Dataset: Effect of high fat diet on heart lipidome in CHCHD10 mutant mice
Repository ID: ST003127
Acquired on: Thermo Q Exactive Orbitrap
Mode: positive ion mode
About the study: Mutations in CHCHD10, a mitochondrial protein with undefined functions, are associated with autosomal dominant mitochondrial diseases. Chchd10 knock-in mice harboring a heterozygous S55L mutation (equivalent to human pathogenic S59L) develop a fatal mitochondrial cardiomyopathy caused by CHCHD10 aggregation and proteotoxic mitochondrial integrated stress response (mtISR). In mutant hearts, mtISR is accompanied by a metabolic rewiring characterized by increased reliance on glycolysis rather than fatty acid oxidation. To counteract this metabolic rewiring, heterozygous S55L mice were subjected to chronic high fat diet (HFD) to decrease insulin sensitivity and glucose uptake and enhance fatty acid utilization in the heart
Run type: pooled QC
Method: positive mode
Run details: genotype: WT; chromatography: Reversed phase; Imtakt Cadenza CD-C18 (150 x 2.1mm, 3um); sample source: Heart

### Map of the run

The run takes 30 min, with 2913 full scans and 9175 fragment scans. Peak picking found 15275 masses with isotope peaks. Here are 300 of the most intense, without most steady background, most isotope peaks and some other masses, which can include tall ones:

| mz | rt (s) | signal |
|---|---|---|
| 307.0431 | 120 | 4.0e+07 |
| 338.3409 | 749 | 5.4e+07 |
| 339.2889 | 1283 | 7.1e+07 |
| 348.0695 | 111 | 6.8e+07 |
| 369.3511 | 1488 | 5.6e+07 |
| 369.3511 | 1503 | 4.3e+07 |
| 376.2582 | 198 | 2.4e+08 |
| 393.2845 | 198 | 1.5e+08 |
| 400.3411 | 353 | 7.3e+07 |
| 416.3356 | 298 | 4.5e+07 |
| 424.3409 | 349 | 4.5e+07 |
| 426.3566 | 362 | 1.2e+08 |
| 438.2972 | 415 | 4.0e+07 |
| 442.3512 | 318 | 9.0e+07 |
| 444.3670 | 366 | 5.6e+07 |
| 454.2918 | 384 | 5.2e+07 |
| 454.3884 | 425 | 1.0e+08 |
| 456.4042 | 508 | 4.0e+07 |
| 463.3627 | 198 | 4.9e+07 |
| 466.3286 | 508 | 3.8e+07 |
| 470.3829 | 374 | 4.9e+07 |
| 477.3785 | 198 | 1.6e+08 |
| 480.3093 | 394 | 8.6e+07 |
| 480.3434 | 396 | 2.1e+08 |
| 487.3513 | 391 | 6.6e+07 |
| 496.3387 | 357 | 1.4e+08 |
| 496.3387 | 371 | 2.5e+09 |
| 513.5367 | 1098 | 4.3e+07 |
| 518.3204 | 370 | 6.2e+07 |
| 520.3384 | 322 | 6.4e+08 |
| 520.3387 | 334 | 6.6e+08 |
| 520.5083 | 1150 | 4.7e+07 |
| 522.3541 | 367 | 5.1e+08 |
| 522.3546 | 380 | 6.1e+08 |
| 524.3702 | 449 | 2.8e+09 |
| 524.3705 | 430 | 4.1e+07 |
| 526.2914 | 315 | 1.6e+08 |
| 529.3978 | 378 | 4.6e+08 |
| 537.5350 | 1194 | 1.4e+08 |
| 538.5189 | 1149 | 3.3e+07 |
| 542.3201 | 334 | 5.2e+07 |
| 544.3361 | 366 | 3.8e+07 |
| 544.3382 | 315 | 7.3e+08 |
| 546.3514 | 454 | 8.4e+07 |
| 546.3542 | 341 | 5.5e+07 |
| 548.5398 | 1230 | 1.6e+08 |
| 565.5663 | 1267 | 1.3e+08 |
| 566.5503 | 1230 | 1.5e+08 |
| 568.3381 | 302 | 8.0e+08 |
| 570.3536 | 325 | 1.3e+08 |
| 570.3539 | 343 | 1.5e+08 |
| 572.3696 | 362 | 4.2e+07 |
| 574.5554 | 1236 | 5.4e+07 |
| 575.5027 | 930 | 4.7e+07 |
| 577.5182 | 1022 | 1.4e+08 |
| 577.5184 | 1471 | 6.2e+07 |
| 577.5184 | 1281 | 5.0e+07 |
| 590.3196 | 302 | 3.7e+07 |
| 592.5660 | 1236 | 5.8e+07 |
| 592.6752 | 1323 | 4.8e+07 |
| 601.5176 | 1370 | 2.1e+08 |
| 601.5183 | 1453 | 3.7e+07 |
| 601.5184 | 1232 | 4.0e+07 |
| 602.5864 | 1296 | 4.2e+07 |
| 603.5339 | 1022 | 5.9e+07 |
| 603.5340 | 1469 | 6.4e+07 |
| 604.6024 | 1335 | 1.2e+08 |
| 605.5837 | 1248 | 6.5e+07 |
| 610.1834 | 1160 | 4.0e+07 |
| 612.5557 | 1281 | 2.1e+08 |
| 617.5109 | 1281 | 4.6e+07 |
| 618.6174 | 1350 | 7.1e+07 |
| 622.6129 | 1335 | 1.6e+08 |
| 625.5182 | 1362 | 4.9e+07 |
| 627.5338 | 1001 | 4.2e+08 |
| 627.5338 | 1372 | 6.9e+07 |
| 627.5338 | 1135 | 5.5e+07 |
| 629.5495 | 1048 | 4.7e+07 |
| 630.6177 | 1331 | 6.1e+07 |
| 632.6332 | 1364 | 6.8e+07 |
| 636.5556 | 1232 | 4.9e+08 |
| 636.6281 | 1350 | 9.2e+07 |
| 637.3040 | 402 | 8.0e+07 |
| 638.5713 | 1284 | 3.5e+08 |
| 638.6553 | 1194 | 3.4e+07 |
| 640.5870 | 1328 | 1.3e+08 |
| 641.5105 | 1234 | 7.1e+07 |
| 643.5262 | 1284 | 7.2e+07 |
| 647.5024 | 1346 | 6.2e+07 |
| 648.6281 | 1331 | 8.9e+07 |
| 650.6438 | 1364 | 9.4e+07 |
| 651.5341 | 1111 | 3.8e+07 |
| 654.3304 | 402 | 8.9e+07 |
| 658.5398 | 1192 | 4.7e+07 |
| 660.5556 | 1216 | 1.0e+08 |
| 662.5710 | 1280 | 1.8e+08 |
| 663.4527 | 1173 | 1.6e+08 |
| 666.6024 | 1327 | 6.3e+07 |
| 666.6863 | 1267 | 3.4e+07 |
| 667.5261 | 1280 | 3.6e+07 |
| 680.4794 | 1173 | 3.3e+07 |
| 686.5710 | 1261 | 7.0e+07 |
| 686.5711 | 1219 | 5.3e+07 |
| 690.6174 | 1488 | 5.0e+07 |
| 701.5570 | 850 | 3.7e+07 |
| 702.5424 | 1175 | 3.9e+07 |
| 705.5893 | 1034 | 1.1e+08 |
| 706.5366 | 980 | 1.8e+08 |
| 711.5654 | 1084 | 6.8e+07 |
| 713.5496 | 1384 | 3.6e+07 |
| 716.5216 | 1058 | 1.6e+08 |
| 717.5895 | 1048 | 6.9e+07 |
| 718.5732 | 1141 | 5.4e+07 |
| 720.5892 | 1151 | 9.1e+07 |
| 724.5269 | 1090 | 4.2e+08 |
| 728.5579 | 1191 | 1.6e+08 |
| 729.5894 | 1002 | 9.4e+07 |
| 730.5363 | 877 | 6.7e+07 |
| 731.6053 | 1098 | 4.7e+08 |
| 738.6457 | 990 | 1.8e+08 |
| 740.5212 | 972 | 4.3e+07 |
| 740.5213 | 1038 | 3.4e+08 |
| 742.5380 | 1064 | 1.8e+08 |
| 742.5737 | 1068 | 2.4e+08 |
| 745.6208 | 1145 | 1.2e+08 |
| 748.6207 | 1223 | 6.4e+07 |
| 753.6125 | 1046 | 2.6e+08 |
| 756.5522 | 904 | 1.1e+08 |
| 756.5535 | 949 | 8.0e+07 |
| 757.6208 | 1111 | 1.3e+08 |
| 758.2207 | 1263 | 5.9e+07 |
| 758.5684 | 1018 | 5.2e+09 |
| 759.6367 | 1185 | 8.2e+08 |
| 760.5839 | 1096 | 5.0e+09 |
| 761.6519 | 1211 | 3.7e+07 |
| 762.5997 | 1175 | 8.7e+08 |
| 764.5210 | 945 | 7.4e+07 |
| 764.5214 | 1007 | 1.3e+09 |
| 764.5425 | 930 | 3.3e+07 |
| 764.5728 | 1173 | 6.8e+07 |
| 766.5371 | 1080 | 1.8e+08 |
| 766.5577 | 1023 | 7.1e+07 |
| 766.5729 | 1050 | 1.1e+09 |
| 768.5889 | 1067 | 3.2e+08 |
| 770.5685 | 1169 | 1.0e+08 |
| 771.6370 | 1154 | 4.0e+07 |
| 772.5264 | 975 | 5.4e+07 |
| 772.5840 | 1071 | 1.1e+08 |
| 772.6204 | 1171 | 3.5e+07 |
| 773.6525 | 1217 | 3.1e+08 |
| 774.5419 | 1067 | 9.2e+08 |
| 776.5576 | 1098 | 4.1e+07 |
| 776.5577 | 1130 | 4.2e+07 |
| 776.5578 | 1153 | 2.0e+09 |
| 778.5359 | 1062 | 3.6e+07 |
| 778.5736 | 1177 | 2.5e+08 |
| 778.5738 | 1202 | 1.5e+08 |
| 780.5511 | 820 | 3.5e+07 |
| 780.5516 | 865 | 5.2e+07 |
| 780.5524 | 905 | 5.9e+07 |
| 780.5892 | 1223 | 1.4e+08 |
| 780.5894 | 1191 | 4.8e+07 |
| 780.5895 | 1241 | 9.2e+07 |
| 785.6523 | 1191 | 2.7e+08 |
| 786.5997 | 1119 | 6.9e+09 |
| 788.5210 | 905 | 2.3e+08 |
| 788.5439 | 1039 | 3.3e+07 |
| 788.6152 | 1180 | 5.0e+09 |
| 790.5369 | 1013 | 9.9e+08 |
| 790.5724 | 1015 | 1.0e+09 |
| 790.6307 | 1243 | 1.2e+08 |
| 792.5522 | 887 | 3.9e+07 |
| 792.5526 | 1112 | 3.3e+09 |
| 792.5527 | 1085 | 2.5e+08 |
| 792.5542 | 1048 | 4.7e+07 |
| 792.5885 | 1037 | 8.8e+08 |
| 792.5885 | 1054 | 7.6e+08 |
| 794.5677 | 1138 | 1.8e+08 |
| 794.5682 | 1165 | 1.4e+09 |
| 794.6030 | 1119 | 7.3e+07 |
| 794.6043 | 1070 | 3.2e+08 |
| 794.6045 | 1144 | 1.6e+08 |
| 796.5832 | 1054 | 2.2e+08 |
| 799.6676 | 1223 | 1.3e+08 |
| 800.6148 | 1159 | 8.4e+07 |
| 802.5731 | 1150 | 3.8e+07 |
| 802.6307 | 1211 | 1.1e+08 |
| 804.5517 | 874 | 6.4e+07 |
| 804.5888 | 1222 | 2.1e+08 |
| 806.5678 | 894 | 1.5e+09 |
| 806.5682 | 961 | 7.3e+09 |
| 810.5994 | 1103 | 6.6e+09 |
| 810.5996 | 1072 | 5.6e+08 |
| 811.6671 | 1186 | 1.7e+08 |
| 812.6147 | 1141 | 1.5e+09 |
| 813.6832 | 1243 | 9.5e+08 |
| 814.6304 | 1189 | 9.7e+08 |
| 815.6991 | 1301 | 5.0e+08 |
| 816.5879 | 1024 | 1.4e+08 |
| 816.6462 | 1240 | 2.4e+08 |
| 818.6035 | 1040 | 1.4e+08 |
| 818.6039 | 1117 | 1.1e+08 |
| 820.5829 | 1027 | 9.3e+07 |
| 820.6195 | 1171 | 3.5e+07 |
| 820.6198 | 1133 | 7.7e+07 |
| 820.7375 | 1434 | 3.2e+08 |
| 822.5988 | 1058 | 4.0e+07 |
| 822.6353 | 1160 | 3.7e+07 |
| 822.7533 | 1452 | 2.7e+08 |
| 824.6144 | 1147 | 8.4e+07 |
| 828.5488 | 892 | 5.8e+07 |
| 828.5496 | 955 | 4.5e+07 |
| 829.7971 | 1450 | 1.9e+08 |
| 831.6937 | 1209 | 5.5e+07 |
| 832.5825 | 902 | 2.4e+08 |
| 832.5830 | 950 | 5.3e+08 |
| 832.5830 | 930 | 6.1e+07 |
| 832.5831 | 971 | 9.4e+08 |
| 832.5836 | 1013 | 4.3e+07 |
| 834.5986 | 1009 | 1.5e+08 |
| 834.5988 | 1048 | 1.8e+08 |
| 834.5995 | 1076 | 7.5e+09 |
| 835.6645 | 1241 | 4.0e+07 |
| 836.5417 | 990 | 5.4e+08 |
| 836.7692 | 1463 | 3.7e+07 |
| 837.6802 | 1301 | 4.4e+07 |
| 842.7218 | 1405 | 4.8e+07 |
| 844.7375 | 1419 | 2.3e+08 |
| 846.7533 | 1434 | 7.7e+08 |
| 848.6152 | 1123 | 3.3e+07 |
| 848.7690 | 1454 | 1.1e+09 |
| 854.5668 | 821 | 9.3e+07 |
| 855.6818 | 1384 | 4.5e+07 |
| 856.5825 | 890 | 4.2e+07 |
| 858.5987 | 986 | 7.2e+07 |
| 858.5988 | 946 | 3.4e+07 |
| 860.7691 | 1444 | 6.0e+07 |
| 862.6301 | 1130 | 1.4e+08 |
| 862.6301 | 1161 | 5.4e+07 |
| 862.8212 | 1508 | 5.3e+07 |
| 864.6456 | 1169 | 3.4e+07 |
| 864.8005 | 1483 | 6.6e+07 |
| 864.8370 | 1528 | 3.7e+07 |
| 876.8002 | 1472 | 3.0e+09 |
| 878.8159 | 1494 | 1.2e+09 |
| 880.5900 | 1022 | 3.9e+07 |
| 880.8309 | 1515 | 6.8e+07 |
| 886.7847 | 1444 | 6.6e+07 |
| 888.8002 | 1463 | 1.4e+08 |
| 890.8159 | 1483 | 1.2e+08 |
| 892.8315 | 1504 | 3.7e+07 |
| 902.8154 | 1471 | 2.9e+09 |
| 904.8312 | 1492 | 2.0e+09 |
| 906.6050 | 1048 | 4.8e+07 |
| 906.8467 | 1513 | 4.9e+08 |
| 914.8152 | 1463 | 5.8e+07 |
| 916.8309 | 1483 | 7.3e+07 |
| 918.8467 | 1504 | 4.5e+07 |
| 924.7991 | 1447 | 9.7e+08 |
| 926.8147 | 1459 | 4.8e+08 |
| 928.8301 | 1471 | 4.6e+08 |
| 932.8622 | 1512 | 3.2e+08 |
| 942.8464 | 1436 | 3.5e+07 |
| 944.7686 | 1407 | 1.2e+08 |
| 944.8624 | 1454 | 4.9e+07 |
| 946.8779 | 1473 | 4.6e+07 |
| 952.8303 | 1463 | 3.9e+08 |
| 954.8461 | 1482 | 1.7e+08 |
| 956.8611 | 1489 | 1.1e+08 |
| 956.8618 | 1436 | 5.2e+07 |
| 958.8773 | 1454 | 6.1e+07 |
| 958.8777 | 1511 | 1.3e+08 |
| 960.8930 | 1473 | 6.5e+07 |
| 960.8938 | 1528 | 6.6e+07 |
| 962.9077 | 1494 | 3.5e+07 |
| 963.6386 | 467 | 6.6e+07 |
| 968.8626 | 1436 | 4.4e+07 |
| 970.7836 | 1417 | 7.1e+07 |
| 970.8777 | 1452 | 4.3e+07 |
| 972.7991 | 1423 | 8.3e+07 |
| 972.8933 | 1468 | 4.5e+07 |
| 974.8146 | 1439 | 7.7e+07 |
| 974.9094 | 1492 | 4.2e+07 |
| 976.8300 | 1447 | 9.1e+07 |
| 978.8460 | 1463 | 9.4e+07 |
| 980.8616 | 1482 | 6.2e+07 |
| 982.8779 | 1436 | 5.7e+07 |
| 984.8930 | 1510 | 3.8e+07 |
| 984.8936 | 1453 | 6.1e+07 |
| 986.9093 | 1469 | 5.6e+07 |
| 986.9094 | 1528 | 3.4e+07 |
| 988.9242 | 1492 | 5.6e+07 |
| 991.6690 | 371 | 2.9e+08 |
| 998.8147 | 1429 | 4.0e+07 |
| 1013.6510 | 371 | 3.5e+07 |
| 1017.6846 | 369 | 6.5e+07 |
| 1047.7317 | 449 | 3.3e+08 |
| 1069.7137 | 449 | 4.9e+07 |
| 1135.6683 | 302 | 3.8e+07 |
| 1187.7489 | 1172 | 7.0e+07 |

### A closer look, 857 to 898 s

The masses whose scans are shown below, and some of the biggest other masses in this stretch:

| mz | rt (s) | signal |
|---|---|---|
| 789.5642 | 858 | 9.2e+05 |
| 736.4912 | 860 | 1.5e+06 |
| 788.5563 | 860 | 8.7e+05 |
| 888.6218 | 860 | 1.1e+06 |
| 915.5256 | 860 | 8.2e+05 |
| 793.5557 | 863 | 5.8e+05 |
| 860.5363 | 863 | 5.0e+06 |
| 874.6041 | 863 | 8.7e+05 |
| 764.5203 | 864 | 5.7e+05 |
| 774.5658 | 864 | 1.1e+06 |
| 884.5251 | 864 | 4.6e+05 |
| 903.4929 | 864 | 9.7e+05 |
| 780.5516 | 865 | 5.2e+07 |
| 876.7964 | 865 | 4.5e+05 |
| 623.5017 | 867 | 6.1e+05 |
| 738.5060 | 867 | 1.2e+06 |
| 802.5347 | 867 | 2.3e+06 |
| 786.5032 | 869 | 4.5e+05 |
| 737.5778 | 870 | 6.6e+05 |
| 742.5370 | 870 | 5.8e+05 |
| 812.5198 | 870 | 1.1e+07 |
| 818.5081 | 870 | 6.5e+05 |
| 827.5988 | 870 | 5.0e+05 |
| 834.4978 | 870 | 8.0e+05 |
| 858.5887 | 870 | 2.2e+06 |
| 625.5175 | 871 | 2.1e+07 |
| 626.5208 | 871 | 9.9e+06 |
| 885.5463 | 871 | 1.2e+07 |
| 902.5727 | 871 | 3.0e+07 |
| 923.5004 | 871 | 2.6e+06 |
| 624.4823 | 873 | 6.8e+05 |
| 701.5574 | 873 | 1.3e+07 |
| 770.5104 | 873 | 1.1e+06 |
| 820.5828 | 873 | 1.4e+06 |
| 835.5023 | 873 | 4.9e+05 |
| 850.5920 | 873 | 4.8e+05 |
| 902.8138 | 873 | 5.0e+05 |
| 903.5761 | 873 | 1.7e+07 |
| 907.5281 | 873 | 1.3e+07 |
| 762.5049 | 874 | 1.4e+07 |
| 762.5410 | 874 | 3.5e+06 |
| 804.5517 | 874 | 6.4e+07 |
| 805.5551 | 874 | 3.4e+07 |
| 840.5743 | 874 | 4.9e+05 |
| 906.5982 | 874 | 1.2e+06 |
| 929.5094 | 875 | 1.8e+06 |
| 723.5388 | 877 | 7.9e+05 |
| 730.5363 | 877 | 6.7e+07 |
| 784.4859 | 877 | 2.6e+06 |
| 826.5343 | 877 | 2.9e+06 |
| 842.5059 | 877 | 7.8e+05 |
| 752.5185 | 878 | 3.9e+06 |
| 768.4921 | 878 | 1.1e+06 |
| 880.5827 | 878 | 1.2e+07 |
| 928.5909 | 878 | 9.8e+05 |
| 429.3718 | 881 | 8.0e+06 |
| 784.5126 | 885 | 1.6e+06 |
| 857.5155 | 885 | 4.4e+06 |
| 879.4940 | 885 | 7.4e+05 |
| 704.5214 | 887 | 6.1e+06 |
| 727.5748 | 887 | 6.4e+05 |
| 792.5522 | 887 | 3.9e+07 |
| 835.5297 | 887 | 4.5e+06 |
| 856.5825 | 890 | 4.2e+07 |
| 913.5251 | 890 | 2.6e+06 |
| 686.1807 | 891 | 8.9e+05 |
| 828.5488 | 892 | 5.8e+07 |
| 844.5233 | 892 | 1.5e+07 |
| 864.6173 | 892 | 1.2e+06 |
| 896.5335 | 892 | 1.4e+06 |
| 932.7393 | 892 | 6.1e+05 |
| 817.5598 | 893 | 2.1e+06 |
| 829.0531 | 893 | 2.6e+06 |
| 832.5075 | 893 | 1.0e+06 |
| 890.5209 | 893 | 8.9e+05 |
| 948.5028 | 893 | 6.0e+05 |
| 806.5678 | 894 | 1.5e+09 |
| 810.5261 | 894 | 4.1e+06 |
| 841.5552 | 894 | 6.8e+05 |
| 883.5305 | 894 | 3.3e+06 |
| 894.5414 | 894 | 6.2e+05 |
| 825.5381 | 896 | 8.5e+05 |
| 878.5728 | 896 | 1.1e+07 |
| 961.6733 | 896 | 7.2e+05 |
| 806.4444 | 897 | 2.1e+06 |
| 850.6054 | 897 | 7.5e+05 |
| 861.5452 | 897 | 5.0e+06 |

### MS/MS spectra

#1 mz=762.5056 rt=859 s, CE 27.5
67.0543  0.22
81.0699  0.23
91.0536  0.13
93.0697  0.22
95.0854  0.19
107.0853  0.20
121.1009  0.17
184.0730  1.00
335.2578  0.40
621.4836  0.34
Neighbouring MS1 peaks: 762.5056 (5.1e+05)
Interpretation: Ion formula C43H73NO8P+; adduct and structure open.
Fragment ions: 335.2578 C21H35O3+; 121.1009 C9H13+; 107.0853 C8H11+; 95.0854 C7H11+; 93.0697 C7H9+; 91.0536 C7H7+; 81.0699 C6H9+; 67.0543 C5H7+

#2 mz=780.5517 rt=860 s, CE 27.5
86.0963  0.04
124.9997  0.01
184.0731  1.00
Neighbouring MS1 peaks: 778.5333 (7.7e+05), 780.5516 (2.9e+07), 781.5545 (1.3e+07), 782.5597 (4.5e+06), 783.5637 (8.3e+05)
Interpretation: Likely formula C44H78NO8P ([M+H]+, ion C44H79NO8P+). Class: Glycerophospholipids.

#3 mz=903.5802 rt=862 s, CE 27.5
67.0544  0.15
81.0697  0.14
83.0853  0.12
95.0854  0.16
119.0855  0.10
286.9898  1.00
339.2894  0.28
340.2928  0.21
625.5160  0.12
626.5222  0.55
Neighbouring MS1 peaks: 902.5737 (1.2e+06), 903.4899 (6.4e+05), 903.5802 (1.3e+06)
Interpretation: Probably PI 38:5, C47H81O13P, as [M+NH4]+. The selected precursor is its M+1 isotope peak.

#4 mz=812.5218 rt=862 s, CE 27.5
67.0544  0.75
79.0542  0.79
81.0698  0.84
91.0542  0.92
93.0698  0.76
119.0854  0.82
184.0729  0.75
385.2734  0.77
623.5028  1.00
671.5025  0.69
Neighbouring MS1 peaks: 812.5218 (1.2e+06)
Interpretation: Ion formula C47H75NO8P+; adduct and structure open.
Fragment ions: 671.5025 C45H67O4+; 385.2734 C25H37O3+; 119.0854 C9H11+; 93.0698 C7H9+; 91.0542 C7H7+; 81.0698 C6H9+; 79.0542 C6H7+; 67.0544 C5H7+

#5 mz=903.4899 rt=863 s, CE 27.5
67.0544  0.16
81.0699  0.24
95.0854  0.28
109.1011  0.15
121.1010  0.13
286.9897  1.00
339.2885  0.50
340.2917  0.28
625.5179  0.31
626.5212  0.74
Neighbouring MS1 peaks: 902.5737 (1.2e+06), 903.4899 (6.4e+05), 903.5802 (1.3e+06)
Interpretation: Low-mass fragments fit 121.1010 C9H13+, 109.1011 C8H13+, 95.0854 C7H11+, 81.0699 C6H9+, 67.0544 C5H7+. Formula: undetermined. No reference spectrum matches. The spectrum may be mixed.

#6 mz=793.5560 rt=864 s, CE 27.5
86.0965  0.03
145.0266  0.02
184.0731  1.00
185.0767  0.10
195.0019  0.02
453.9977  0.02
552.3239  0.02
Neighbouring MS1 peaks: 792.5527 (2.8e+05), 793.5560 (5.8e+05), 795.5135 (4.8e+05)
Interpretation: Tentative composition C45H79NO8P+.

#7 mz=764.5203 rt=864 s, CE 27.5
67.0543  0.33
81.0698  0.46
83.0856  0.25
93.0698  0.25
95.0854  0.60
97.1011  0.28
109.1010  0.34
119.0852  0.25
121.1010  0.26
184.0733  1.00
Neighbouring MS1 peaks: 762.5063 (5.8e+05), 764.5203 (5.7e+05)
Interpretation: Ion formula C43H75NO8P+; adduct and structure open.
Fragment ions: 121.1010 C9H13+; 119.0852 C9H11+; 109.1010 C8H13+; 97.1011 C7H13+; 95.0854 C7H11+; 93.0698 C7H9+; 83.0856 C6H11+; 81.0698 C6H9+; 67.0543 C5H7+

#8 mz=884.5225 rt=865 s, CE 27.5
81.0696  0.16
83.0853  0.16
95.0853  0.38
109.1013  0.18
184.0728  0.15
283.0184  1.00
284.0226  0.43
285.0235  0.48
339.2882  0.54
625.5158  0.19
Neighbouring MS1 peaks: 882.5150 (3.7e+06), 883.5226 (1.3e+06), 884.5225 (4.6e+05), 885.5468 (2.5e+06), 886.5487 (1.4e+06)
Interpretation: Low-mass fragments fit 109.1013 C8H13+, 95.0853 C7H11+, 83.0853 C6H11+, 81.0696 C6H9+. Formula: undetermined. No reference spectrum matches.

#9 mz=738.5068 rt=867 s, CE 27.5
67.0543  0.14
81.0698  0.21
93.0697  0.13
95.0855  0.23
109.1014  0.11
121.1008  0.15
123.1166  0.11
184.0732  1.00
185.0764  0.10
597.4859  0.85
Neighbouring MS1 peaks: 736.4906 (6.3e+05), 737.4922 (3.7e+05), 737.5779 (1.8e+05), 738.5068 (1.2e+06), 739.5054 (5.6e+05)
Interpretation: Ion formula C41H73NO8P+; adduct and structure open. Class: Glycerophospholipids.
Fragment ions: 123.1166 C9H15+; 121.1008 C9H13+; 109.1014 C8H13+; 95.0855 C7H11+; 93.0697 C7H9+; 81.0698 C6H9+; 67.0543 C5H7+

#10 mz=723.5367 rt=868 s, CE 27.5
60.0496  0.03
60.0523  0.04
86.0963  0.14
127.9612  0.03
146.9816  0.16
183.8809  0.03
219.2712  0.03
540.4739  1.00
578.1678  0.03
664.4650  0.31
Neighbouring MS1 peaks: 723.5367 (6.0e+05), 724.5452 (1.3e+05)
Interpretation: [M+Na]+ of SM 34:2;O2, C39H77N2O6P.
Fragment ions: 664.4650 C36H68NNaO6P+ loss of C3H9N; 540.4739 C34H63NNaO2+; 146.9816 C2H5NaO4P+; 86.0963 C5H12N+

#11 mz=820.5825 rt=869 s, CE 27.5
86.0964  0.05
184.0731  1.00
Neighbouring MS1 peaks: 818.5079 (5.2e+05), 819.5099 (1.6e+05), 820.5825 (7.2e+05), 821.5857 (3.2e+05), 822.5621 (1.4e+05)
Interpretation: Likely formula C47H82NO8P ([M+H]+, ion C47H83NO8P+).
Fragment ions: 86.0964 C5H12N+

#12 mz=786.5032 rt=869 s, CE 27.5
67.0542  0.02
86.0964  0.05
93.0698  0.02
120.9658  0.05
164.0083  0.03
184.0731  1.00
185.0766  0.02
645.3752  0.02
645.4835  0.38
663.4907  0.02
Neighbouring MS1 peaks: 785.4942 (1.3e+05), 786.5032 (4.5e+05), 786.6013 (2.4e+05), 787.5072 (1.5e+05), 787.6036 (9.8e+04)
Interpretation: Tentative composition C43H74NNaO8P+.
Fragment ions: 86.0964 C5H12N+

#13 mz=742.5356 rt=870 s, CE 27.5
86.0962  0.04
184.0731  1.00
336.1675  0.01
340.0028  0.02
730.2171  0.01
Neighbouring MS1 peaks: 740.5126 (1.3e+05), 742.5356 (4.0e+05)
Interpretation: Ion formula C41H77NO8P+; adduct and structure open. Class: Glycerophospholipids.
Fragment ions: 86.0962 C5H12N+

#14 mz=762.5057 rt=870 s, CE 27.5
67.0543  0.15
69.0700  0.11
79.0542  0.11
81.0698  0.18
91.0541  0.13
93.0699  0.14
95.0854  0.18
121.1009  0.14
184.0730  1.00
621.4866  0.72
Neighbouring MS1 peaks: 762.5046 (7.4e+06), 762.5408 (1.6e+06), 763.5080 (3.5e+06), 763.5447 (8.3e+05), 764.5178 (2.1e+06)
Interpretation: Ion formula C43H73NO8P+; adduct and structure open.
Fragment ions: 621.4866 C41H65O4+; 121.1009 C9H13+; 95.0854 C7H11+; 93.0699 C7H9+; 91.0541 C7H7+; 81.0698 C6H9+; 79.0542 C6H7+; 69.0700 C5H9+; 67.0543 C5H7+

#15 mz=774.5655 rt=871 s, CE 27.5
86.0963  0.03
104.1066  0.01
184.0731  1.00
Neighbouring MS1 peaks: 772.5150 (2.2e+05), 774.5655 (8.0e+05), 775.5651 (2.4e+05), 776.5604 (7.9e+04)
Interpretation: Tentative composition C42H81NO9P+.

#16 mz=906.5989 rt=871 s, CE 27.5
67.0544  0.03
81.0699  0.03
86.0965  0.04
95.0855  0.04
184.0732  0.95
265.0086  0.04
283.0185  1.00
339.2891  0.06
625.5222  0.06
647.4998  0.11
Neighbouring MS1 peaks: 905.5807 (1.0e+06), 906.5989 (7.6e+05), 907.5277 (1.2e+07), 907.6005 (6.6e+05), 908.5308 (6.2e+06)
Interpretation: [M+H]+ of PC 46:12, C54H84NO8P (rule-based lipid annotation).
Fragment ions: 647.4998 C36H72O7P+; 339.2891 C21H39O3+; 86.0965 C5H12N+

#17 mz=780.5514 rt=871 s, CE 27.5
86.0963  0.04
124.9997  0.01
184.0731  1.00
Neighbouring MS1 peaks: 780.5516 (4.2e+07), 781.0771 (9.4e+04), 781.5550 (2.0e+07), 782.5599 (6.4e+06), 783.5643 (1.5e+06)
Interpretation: Likely formula C44H78NO8P ([M+H]+, ion C44H79NO8P+). Class: Glycerophospholipids.

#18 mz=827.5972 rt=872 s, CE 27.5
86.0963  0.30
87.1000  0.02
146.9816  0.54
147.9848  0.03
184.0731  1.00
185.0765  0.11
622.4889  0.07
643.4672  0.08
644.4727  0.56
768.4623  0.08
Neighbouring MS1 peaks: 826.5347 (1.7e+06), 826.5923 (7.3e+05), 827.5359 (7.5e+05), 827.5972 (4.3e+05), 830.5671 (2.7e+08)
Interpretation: Probably PC 38:4;O, C46H84NO9P, as [M+H]+. The selected precursor is its M+1 isotope peak. The spectrum may be mixed.

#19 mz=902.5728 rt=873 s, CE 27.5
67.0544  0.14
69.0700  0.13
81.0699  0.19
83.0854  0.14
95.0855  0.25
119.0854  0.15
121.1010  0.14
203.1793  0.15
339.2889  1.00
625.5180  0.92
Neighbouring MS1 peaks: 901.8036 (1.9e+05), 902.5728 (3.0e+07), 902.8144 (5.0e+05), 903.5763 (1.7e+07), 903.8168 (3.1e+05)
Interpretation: PI 38:5, C47H81O13P, [M+NH4]+; phosphatidylinositol by its class-specific fragments.
Fragment ions: 339.2889 C21H39O3+; 203.1793 C15H23+; 121.1010 C9H13+; 119.0854 C9H11+; 95.0855 C7H11+; 83.0854 C6H11+; 81.0699 C6H9+; 69.0700 C5H9+; 67.0544 C5H7+

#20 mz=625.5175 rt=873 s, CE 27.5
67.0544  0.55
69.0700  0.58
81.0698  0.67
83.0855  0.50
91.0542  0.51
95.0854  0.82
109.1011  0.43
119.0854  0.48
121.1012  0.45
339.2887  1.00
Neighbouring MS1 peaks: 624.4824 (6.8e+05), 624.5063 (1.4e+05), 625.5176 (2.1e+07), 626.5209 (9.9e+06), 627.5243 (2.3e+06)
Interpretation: Comes out with scan 19, which has this ion among its fragments, so it may be a piece formed before the scan. Without that clue: Ion formula C41H69O4+; adduct and structure open.
Fragment ions: 339.2887 C21H39O3+; 121.1012 C9H13+; 119.0854 C9H11+; 109.1011 C8H13+; 95.0854 C7H11+; 91.0542 C7H7+; 83.0855 C6H11+; 81.0698 C6H9+; 69.0700 C5H9+; 67.0544 C5H7+

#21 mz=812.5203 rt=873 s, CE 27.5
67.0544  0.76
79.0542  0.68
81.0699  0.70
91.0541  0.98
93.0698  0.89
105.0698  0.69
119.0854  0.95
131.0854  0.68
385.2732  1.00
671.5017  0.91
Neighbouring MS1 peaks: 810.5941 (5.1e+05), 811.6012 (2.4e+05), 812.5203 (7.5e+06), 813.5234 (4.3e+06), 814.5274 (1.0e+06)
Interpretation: Ion formula C47H75NO8P+; adduct and structure open.
Fragment ions: 671.5017 C45H67O4+; 385.2732 C25H37O3+; 131.0854 C10H11+; 119.0854 C9H11+; 105.0698 C8H9+; 93.0698 C7H9+; 91.0541 C7H7+; 81.0699 C6H9+; 79.0542 C6H7+; 67.0544 C5H7+

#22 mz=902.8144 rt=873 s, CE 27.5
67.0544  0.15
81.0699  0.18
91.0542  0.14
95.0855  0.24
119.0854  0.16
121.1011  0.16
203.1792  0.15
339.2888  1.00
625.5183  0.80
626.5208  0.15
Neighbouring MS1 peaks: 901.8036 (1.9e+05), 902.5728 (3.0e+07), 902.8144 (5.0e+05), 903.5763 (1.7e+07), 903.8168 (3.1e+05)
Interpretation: Tentative composition C57H108NO6+. The spectrum may be mixed.
Fragment ions: 339.2888 C21H39O3+; 203.1792 C15H23+; 121.1011 C9H13+; 119.0854 C9H11+; 95.0855 C7H11+; 91.0542 C7H7+; 81.0699 C6H9+; 67.0544 C5H7+

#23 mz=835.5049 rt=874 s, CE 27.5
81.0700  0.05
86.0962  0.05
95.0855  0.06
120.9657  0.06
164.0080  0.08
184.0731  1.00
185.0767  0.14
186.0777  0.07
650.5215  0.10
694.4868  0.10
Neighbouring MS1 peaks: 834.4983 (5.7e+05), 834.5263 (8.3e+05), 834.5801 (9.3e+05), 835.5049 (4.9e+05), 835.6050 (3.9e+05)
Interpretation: Low-mass fragments fit 95.0855 C7H11+, 81.0700 C6H9+. Formula: undetermined. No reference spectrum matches. The spectrum may be mixed.

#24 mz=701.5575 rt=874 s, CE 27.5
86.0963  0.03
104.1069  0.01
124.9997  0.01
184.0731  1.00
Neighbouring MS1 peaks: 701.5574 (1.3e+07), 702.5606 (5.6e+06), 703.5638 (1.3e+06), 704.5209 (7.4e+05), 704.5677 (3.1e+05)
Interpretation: Appears at about the same time as scan 10, and together they fit one molecule, C39H77N2O6P, as [M+Na]+ there and [M+H]+ here. So this ion is probably C39H78N2O6P+.

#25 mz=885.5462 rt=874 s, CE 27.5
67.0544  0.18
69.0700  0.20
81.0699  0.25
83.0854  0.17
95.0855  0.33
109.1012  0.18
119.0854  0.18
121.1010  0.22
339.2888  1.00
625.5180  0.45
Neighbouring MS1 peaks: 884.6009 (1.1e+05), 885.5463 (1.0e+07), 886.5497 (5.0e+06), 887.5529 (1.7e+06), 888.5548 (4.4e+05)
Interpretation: Elutes with scan 19, and the two masses fit one molecule, C47H81O13P, as [M+NH4]+ there and [M+H]+ here. The ion is then C47H82O13P+.
Fragment ions: 339.2888 C21H39O3+; 121.1010 C9H13+; 119.0854 C9H11+; 109.1012 C8H13+; 95.0855 C7H11+; 83.0854 C6H11+; 81.0699 C6H9+; 69.0700 C5H9+; 67.0544 C5H7+

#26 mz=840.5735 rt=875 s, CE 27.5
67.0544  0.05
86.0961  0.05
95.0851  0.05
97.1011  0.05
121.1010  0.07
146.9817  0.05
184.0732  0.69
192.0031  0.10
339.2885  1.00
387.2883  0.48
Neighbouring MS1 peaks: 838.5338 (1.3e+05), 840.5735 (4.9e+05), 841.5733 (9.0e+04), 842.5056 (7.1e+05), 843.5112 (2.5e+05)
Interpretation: [M+H]+ of PS 40:4, C46H82NO10P.
Fragment ions: 387.2883 C25H39O3+; 339.2885 C21H39O3+; 121.1010 C9H13+; 97.1011 C7H13+; 95.0851 C7H11+; 86.0961 C5H12N+; 67.0544 C5H7+

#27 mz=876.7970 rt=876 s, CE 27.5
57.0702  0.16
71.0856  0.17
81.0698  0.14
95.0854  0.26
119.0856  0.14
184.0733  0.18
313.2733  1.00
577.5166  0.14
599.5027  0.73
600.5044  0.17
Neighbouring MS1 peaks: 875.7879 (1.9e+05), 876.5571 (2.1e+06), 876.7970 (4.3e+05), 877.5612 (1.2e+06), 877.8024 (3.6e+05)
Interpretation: Tentative composition C55H106NO6+. The spectrum may be mixed.
Fragment ions: 577.5166 C37H69O4+; 313.2733 C19H37O3+; 119.0856 C9H11+; 95.0854 C7H11+; 81.0698 C6H9+; 71.0856 C5H11+; 57.0702 C4H9+

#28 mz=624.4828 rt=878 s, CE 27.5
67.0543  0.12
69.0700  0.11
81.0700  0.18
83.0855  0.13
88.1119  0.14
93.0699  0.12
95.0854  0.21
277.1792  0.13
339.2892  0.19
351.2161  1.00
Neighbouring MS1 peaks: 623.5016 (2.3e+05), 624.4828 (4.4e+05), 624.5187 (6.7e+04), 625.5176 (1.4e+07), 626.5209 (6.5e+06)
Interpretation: Ion formula C36H66NO7+; adduct and structure open.
Fragment ions: 351.2161 C20H31O5+; 339.2892 C21H39O3+; 277.1792 C17H25O3+; 95.0854 C7H11+; 93.0699 C7H9+; 83.0855 C6H11+; 81.0700 C6H9+; 69.0700 C5H9+; 67.0543 C5H7+

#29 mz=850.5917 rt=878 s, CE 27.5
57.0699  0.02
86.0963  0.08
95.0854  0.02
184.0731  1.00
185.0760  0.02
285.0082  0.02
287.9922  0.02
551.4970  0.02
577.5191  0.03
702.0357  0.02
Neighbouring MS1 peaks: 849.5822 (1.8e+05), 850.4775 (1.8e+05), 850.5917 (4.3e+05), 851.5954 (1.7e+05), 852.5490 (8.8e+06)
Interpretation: Likely formula C48H84NO9P ([M+H]+, ion C48H85NO9P+).
Fragment ions: 86.0963 C5H12N+

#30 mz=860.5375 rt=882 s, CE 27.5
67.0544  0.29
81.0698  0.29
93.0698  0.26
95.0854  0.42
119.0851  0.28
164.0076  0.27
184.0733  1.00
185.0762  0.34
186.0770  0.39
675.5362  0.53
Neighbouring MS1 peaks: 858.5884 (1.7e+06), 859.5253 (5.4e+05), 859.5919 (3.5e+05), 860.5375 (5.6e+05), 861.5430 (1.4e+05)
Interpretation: Low-mass fragments fit 119.0851 C9H11+, 95.0854 C7H11+, 93.0698 C7H9+, 81.0698 C6H9+, 67.0544 C5H7+. Formula: undetermined. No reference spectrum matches.

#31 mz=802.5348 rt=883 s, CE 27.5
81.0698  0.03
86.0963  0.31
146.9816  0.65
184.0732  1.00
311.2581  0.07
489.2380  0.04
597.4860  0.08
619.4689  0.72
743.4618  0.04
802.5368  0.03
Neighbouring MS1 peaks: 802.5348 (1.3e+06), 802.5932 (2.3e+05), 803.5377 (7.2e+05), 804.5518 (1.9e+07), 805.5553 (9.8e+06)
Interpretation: This mass peaks at the same time as that of scan 2, and together they fit one molecule, C44H78NO8P, as [M+H]+ there and [M+Na]+ here. So this ion is probably C44H78NNaO8P+.
Fragment ions: 802.5368 precursor; 311.2581 C19H35O3+; 146.9816 C2H5NaO4P+; 86.0963 C5H12N+

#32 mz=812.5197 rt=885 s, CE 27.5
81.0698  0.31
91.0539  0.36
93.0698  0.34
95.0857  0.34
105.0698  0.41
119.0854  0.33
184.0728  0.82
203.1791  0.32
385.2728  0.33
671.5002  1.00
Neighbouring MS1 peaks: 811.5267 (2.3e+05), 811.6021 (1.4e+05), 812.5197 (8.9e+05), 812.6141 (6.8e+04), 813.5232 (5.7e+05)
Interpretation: Ion formula C47H75NO8P+; adduct and structure open.
Fragment ions: 385.2728 C25H37O3+; 203.1791 C15H23+; 119.0854 C9H11+; 105.0698 C8H9+; 95.0857 C7H11+; 93.0698 C7H9+; 91.0539 C7H7+; 81.0698 C6H9+

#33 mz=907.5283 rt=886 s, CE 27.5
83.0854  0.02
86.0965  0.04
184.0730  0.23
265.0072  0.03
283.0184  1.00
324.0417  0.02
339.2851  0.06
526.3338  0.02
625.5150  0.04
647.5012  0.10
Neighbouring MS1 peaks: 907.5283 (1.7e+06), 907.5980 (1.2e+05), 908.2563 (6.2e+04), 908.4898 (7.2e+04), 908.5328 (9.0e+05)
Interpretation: This mass peaks at the same time as that of scan 19, and the two masses fit one molecule, C47H81O13P, as [M+NH4]+ there and [M+Na]+ here. That would make the ion C47H81NaO13P+.
Fragment ions: 283.0184 C6H13NaO9P+

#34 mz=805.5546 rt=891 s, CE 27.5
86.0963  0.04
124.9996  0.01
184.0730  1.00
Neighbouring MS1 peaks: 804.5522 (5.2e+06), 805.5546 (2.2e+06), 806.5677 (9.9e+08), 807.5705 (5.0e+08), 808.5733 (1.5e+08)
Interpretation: [M+H]+ of PC 38:7, C46H78NO8P. The selected precursor is its M+1 isotope peak.

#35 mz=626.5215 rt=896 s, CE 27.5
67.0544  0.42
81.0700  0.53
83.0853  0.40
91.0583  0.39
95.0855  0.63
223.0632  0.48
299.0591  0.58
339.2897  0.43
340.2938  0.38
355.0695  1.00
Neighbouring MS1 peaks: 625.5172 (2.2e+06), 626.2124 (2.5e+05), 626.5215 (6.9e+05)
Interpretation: Ion formula C41H69O4+; adduct and structure open. The selected precursor is its M+1 isotope peak.

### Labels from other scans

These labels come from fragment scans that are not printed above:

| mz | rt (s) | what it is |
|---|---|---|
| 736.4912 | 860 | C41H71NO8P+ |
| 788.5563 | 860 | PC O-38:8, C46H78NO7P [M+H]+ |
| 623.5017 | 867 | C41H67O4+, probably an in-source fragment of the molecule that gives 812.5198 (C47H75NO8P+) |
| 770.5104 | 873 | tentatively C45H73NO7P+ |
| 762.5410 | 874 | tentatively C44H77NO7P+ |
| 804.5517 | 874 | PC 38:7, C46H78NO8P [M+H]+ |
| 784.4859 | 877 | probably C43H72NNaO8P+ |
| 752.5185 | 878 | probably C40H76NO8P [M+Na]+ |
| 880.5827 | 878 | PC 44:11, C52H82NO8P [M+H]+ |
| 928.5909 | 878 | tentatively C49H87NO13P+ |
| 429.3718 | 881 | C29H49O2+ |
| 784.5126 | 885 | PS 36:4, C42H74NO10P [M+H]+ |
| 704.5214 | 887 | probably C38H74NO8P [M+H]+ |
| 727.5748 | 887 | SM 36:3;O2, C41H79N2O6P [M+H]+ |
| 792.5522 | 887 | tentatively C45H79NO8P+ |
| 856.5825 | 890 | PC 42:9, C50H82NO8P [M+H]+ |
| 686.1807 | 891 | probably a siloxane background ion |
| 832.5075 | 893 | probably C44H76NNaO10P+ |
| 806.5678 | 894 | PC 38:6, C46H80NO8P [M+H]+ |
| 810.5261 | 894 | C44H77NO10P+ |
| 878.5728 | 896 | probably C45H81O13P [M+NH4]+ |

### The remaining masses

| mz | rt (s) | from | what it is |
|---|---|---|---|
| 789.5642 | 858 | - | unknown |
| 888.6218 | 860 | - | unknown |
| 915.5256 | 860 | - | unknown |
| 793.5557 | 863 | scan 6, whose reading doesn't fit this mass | unknown |
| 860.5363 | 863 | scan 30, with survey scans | probably an isotope peak of 859.5297 |
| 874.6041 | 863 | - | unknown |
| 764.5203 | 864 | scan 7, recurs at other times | C43H75NO8P+ (perhaps background, or a peak's tail) |
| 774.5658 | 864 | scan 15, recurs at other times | tentatively C42H81NO9P+ (perhaps background, or a peak's tail) |
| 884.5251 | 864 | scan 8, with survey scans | probably an isotope peak of 881.5123 |
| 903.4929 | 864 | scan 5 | unknown |
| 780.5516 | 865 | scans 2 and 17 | probably C44H78NO8P [M+H]+ |
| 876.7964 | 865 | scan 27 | tentatively C55H106NO6+ (the spectrum may be mixed) |
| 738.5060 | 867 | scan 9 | C41H73NO8P+ |
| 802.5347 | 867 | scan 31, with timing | probably [M+Na]+ of the molecule that gives 780.5516 (C44H78NO8P) |
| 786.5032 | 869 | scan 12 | tentatively C43H74NNaO8P+ |
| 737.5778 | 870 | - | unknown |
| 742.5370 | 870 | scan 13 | C41H77NO8P+ |
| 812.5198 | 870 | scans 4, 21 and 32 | C47H75NO8P+ |
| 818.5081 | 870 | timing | probably [M+K]+ of the molecule that gives 780.5516 (C44H78NO8P) |
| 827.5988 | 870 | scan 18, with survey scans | probably an isotope peak of 826.5913 |
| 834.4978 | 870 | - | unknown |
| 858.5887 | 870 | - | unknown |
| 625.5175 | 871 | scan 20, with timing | C41H69O4+, probably an in-source fragment of the molecule that gives 902.5727 (PI 38:5) |
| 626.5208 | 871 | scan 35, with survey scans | probably an isotope peak of 625.5175 |
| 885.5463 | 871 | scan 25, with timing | probably [M+H]+ of the molecule that gives 902.5727 (PI 38:5) |
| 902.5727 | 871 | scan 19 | PI 38:5, C47H81O13P [M+NH4]+ |
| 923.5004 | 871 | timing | probably [M+K]+ of the molecule that gives 902.5727 (PI 38:5) |
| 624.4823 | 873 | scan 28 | C36H66NO7+ |
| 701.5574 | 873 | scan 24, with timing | probably [M+H]+ of the molecule that gives 723.5388 (SM 34:2;O2) |
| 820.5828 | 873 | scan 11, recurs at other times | probably C47H82NO8P [M+H]+ (perhaps background, or a peak's tail) |
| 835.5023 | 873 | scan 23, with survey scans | probably an isotope peak of 834.4978 |
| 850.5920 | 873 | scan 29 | probably C48H84NO9P [M+H]+ |
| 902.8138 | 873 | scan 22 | tentatively C57H108NO6+ (the spectrum may be mixed) |
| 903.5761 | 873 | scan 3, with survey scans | probably an isotope peak of 902.5727 |
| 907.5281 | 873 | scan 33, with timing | probably [M+Na]+ of the molecule that gives 902.5727 (PI 38:5) |
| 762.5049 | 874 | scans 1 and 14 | C43H73NO8P+ |
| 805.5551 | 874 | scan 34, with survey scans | probably an isotope peak of 804.5517 |
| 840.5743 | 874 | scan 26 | PS 40:4, C46H82NO10P [M+H]+ |
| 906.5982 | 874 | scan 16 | PC 46:12, C54H84NO8P [M+H]+ |
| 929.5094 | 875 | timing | probably [M+2Na-H]+ of the molecule that gives 902.5727 (PI 38:5) |
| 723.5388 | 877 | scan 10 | SM 34:2;O2, C39H77N2O6P [M+Na]+ |
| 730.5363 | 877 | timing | probably [M+H]+ of the molecule that gives 752.5185 (C40H76NO8P) |
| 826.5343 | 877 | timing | probably [M+Na]+ of the molecule that gives 804.5517 (PC 38:7) |
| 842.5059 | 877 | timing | probably [M+K]+ of the molecule that gives 804.5517 (PC 38:7) |
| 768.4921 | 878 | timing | probably [M+K]+ of the molecule that gives 752.5185 (C40H76NO8P) |
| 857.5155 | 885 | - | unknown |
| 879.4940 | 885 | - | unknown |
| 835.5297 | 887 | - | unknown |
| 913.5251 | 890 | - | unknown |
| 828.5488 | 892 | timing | probably [M+Na]+ of the molecule that gives 806.5678 (PC 38:6) |
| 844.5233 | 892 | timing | probably [M+K]+ of the molecule that gives 806.5678 (PC 38:6) |
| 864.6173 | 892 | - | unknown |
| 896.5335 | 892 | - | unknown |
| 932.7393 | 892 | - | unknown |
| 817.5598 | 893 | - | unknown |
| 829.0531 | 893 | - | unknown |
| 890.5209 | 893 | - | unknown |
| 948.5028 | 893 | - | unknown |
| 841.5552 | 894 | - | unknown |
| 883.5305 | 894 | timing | probably [M+Na]+ of the molecule that gives 878.5728 (C45H81O13P) |
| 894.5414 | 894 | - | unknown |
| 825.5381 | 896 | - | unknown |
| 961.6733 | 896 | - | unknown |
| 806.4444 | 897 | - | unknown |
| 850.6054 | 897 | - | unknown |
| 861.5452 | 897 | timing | probably [M+H]+ of the molecule that gives 878.5728 (C45H81O13P) |

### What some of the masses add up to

- At 865 s, 3 masses probably come from one molecule, C44H78NO8P: 780.5516 [M+H]+, 802.5347 [M+Na]+ and 818.5081 [M+K]+.
- At 871 s, 6 masses probably come from one molecule, PI 38:5 (C47H81O13P): 902.5727 [M+NH4]+, 885.5463 [M+H]+, 907.5281 [M+Na]+, 923.5004 [M+K]+, 929.5094 [M+2Na-H]+ and 625.5175 fragment.
- At 874 s, 3 masses probably come from one molecule, PC 38:7 (C46H78NO8P): 804.5517 [M+H]+, 826.5343 [M+Na]+ and 842.5059 [M+K]+.
- At 877 s, 2 masses probably come from one molecule, SM 34:2;O2 (C39H77N2O6P): 723.5388 [M+Na]+ and 701.5574 [M+H]+.
- At 878 s, 3 masses probably come from one molecule, C40H76NO8P: 752.5185 [M+Na]+, 730.5363 [M+H]+ and 768.4921 [M+K]+.
- At 894 s, 3 masses probably come from one molecule, PC 38:6 (C46H80NO8P): 806.5678 [M+H]+, 828.5488 [M+Na]+ and 844.5233 [M+K]+.
- At 896 s, 3 masses probably come from one molecule, C45H81O13P: 878.5728 [M+NH4]+, 861.5452 [M+H]+ and 883.5305 [M+Na]+.